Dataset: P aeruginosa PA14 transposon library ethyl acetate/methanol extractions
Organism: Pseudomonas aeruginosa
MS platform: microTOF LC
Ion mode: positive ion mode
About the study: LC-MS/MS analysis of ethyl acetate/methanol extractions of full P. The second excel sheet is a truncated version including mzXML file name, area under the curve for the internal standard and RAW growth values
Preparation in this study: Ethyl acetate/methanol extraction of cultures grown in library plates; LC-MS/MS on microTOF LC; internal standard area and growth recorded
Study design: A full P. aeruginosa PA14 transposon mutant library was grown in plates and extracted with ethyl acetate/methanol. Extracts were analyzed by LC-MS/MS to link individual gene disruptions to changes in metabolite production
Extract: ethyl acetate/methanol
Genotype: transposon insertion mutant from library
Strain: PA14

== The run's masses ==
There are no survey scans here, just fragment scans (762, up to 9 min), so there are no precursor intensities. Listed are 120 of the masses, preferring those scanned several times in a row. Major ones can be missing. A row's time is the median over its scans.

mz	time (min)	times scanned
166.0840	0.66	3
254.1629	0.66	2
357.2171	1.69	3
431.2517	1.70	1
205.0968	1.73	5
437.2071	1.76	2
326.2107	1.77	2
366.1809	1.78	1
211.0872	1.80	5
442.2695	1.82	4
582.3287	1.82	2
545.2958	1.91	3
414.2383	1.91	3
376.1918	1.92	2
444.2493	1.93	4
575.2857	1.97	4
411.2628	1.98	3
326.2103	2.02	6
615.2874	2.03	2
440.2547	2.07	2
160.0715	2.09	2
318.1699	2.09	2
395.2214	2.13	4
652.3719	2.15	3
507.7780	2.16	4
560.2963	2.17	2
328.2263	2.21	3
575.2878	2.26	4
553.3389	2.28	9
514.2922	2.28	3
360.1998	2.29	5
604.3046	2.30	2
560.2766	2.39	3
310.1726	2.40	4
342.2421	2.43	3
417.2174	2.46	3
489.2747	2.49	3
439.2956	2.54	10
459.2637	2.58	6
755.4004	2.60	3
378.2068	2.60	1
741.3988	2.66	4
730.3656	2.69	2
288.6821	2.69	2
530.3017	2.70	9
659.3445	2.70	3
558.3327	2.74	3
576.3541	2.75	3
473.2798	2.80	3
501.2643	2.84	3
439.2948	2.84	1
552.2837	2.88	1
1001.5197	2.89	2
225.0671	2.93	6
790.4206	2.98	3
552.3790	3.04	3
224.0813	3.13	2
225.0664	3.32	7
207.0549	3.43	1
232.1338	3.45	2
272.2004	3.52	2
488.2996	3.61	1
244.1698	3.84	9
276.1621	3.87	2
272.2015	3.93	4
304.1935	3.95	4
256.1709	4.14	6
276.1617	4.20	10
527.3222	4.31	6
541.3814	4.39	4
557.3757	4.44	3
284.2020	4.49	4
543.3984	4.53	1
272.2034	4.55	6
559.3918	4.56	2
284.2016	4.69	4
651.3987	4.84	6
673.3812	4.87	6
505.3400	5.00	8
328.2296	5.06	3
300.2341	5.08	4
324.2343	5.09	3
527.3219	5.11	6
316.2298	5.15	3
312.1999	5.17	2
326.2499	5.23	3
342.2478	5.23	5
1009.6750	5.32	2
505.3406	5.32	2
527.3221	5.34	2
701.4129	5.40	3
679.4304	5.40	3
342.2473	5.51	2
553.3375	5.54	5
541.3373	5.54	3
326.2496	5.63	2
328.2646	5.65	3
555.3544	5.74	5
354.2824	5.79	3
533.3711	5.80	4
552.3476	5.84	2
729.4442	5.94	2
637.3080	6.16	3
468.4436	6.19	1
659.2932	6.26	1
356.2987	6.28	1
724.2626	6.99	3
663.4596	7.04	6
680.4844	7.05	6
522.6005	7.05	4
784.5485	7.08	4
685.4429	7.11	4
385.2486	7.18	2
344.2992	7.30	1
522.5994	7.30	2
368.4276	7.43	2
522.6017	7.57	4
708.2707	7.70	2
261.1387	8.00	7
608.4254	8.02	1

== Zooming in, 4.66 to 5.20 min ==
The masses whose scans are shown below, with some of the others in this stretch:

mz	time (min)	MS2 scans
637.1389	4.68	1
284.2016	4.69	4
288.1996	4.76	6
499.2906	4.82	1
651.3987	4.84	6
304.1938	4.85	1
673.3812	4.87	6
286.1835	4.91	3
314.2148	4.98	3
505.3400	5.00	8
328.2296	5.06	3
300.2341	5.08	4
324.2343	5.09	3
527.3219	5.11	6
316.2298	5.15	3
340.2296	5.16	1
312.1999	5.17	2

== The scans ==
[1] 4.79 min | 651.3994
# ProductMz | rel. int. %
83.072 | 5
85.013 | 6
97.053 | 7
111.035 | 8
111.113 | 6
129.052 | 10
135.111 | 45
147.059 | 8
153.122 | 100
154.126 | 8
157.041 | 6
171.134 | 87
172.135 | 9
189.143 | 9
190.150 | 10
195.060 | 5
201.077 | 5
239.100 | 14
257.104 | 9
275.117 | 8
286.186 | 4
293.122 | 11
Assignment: Ion formula probably C32H59O13+. This scan alone may not settle the call. Some main peaks are unassigned, so the spectrum may be mixed.

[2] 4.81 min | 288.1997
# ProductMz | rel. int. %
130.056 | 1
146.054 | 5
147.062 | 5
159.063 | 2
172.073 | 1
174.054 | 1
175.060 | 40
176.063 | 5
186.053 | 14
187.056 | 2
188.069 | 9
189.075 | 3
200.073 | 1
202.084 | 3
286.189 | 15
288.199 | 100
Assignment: Likely magnesium adduct ion: MgC14H29N2ONa+.

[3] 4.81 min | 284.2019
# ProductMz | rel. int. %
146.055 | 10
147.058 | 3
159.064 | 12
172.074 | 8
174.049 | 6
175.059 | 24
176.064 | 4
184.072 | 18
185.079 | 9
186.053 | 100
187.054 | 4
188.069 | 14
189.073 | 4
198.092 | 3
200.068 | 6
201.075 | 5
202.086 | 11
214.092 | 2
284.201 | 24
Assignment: Ion formula probably C19H26NO+. This scan alone may not settle the call. Some main peaks are unassigned, so the spectrum may be mixed.

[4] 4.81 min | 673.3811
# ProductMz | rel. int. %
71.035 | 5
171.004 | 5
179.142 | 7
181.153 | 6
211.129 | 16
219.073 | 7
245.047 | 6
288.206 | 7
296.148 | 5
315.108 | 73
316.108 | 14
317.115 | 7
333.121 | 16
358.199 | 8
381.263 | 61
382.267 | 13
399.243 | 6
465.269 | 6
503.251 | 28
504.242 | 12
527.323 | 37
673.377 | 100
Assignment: Losses from the precursor: C6H10O4 to 527.323. [M+Na]+ of C32H58O13; a weak lead is Rha-Rha-C10-C10, CCCCCCCC(CC(=O)O)OC(=O)CC(CCCCCCC)OC1OC(C)C(O)C(O)C1OC1OC(C)C(O)C(O)C1O or something close to it. Likely class: Fatty Acyls.

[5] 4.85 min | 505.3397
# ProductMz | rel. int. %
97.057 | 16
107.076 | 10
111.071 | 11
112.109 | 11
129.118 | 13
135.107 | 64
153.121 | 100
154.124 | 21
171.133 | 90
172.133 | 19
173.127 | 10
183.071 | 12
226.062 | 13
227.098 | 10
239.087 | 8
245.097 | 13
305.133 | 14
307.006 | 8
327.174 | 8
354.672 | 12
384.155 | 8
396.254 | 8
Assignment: Ion formula probably C26H49O9+. This scan alone may not settle the call. Some main peaks are unassigned, so the spectrum may be mixed.

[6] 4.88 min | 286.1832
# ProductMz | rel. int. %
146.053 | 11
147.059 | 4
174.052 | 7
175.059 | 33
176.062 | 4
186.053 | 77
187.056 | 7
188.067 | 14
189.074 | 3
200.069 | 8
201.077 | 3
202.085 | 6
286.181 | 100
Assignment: Likely calcium adduct ion: CaC15H29NNa+.

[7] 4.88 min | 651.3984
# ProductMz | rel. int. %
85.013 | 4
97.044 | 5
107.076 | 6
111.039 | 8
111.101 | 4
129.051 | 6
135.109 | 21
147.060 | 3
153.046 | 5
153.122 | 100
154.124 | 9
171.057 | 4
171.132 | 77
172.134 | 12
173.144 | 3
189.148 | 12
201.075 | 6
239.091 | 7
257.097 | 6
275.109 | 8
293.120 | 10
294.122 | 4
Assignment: Appears at about the same time as scan 4, and the two masses fit one molecule, C32H58O13, as [M+Na]+ there and [M+H]+ here. So this ion is probably C32H59O13+.

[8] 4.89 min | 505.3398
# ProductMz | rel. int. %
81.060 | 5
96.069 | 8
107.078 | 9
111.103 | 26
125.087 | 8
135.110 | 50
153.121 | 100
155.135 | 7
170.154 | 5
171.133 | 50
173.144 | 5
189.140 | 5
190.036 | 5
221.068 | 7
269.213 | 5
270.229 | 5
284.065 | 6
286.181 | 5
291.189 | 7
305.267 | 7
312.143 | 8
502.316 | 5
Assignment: Ion formula probably C26H49O9+. This scan alone may not settle the call. Some main peaks are unassigned, so the spectrum may be mixed.

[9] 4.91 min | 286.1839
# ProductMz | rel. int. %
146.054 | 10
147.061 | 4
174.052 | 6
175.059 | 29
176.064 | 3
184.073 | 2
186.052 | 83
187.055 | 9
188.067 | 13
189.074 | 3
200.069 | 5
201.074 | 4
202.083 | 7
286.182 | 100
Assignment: Ion formula probably C18H24NO2+. This scan alone may not settle the call. Some main peaks are unassigned, so the spectrum may be mixed.

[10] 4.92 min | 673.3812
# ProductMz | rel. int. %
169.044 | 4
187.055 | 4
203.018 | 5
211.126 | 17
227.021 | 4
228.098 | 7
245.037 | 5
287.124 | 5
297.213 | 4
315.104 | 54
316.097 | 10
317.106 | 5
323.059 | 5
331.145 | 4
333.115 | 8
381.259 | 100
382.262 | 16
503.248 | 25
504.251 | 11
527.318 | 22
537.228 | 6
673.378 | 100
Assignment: Losses from the precursor: C6H10O4 to 527.318. [M+Na]+ of C32H58O13; a weak lead is Rha-Rha-C10-C10, CCCCCCCC(CC(=O)O)OC(=O)CC(CCCCCCC)OC1OC(C)C(O)C(O)C1OC1OC(C)C(O)C(O)C1O or something close to it. Likely class: Fatty Acyls.

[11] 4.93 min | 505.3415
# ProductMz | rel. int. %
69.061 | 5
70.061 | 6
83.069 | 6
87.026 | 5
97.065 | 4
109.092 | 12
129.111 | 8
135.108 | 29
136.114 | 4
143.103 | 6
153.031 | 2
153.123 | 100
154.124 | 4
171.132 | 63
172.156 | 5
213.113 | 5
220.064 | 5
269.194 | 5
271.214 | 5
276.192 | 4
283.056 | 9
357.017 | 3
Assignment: Composition C26H49O9+; not identified further. This scan alone may not settle the call. Some main peaks are unassigned, so the spectrum may be mixed.

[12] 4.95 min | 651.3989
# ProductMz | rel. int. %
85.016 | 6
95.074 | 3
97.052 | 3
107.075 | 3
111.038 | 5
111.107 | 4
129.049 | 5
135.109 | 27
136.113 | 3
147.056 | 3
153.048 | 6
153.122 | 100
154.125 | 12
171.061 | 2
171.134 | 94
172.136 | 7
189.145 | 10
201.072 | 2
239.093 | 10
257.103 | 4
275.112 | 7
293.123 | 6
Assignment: Elutes with scan 4, and together they fit one molecule, C32H58O13, as [M+Na]+ there and [M+H]+ here. That would make the ion C32H59O13+.

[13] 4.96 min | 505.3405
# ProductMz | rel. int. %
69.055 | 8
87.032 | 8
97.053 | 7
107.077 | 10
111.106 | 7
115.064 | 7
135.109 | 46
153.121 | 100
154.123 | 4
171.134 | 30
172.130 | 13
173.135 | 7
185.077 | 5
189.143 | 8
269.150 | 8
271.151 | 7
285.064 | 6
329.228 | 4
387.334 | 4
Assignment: Ion formula probably C26H49O9+. This scan alone may not settle the call. Some main peaks are unassigned, so the spectrum may be mixed.

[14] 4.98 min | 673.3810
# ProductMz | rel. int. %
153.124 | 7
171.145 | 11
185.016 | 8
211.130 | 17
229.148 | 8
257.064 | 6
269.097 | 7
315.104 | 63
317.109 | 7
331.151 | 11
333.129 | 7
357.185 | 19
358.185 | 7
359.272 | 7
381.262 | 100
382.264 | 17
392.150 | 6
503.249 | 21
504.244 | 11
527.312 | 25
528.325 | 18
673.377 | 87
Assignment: Ion formula probably C32H58NaO13+.
Structure candidates for C32H58O13 [M+Na]+, most likely first:
Rha-Rha-C10-C10, CCCCCCCC(CC(=O)O)OC(=O)CC(CCCCCCC)OC1OC(C)C(O)C(O)C1OC1OC(C)C(O)C(O)C1O, p=0.38
CCCCCCCC(CC(=O)O)OC(=O)CC(CCCCCCC)OC1OC(C)C(O)C(OC2OC(C)C(O)C(O)C2O)C1O, p=0.03
not listed, p=0.59

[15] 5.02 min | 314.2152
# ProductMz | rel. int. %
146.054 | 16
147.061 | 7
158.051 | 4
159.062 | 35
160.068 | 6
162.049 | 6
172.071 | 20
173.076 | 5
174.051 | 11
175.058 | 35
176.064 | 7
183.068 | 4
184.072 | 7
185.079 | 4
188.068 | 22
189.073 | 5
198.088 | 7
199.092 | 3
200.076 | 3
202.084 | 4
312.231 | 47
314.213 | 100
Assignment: Ion formula probably C20H28NO2+. This scan alone may not settle the call. Some main peaks are unassigned, so the spectrum may be mixed.

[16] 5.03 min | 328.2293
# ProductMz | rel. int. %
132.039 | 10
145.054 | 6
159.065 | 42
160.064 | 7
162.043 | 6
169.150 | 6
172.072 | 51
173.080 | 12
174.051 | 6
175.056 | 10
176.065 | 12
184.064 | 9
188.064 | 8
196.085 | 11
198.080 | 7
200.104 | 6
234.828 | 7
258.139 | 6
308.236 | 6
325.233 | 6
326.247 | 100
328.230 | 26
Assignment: Ion formula probably C21H30NO2+. This scan alone may not settle the call. Some main peaks are unassigned, so the spectrum may be mixed.

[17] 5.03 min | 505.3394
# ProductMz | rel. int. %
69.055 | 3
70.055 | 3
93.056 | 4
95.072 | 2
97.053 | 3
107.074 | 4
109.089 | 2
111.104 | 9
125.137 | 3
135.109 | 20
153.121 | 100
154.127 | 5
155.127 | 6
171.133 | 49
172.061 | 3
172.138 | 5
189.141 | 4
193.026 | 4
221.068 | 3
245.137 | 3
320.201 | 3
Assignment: Ion formula probably C26H49O9+. This scan alone may not settle the call. Some main peaks are unassigned, so the spectrum may be mixed.

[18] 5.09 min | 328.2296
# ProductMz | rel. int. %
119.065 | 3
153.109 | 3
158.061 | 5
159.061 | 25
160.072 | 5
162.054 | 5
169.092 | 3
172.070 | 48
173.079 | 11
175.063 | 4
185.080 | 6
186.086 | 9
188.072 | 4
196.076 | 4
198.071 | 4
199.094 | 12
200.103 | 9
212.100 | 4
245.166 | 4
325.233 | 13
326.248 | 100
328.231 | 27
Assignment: Ion formula probably C21H30NO2+. This scan alone may not settle the call. Some main peaks are unassigned, so the spectrum may be mixed.

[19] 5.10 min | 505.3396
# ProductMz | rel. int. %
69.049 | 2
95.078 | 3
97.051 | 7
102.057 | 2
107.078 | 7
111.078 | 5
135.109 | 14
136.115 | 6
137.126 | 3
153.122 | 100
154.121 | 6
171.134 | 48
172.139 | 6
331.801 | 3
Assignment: Ion formula probably C26H49O9+. This scan alone may not settle the call. Some main peaks are unassigned, so the spectrum may be mixed.

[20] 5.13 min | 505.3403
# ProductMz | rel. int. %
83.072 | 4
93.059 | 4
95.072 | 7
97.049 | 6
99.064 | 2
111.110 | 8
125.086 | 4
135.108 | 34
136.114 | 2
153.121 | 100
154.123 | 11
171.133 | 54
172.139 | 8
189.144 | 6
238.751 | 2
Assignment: Ion formula probably C26H49O9+. This scan alone may not settle the call. Some main peaks are unassigned, so the spectrum may be mixed.

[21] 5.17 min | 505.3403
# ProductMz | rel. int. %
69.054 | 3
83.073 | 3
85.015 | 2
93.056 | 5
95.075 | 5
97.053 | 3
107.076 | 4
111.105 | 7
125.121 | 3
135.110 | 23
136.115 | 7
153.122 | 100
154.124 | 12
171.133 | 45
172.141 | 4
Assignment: Ion formula probably C26H49O9+. This scan alone may not settle the call. Some main peaks are unassigned, so the spectrum may be mixed.

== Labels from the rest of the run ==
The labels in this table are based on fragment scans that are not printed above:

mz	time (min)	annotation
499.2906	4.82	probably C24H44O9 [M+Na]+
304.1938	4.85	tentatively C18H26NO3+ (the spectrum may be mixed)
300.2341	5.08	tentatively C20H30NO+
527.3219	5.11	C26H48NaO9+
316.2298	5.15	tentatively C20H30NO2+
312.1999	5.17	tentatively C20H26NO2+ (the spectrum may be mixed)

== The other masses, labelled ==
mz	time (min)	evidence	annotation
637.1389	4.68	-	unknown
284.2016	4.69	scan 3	tentatively C19H26NO+ (the spectrum may be mixed)
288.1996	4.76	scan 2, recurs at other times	probably a magnesium adduct ion (perhaps background, or a peak's tail)
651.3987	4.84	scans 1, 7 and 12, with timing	probably [M+H]+ of the molecule that gives 673.3812 (tentatively Rha-Rha-C10-C10 or an isomer)
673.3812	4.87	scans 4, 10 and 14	tentatively Rha-Rha-C10-C10 or an isomer, C32H58O13 [M+Na]+
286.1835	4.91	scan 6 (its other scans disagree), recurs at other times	probably a calcium adduct ion (perhaps background, or a peak's tail)
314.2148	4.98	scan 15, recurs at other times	tentatively C20H28NO2+ (the spectrum may be mixed) (perhaps background, or a peak's tail)
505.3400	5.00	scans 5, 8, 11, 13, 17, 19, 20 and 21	tentatively C26H49O9+ (the spectrum may be mixed)
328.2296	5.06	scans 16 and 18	tentatively C21H30NO2+ (the spectrum may be mixed)
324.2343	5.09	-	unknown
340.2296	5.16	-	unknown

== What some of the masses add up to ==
- At 4.87 min, 2 masses probably come from one molecule, tentatively Rha-Rha-C10-C10 or an isomer (C32H58O13): 673.3812 [M+Na]+ and 651.3987 [M+H]+.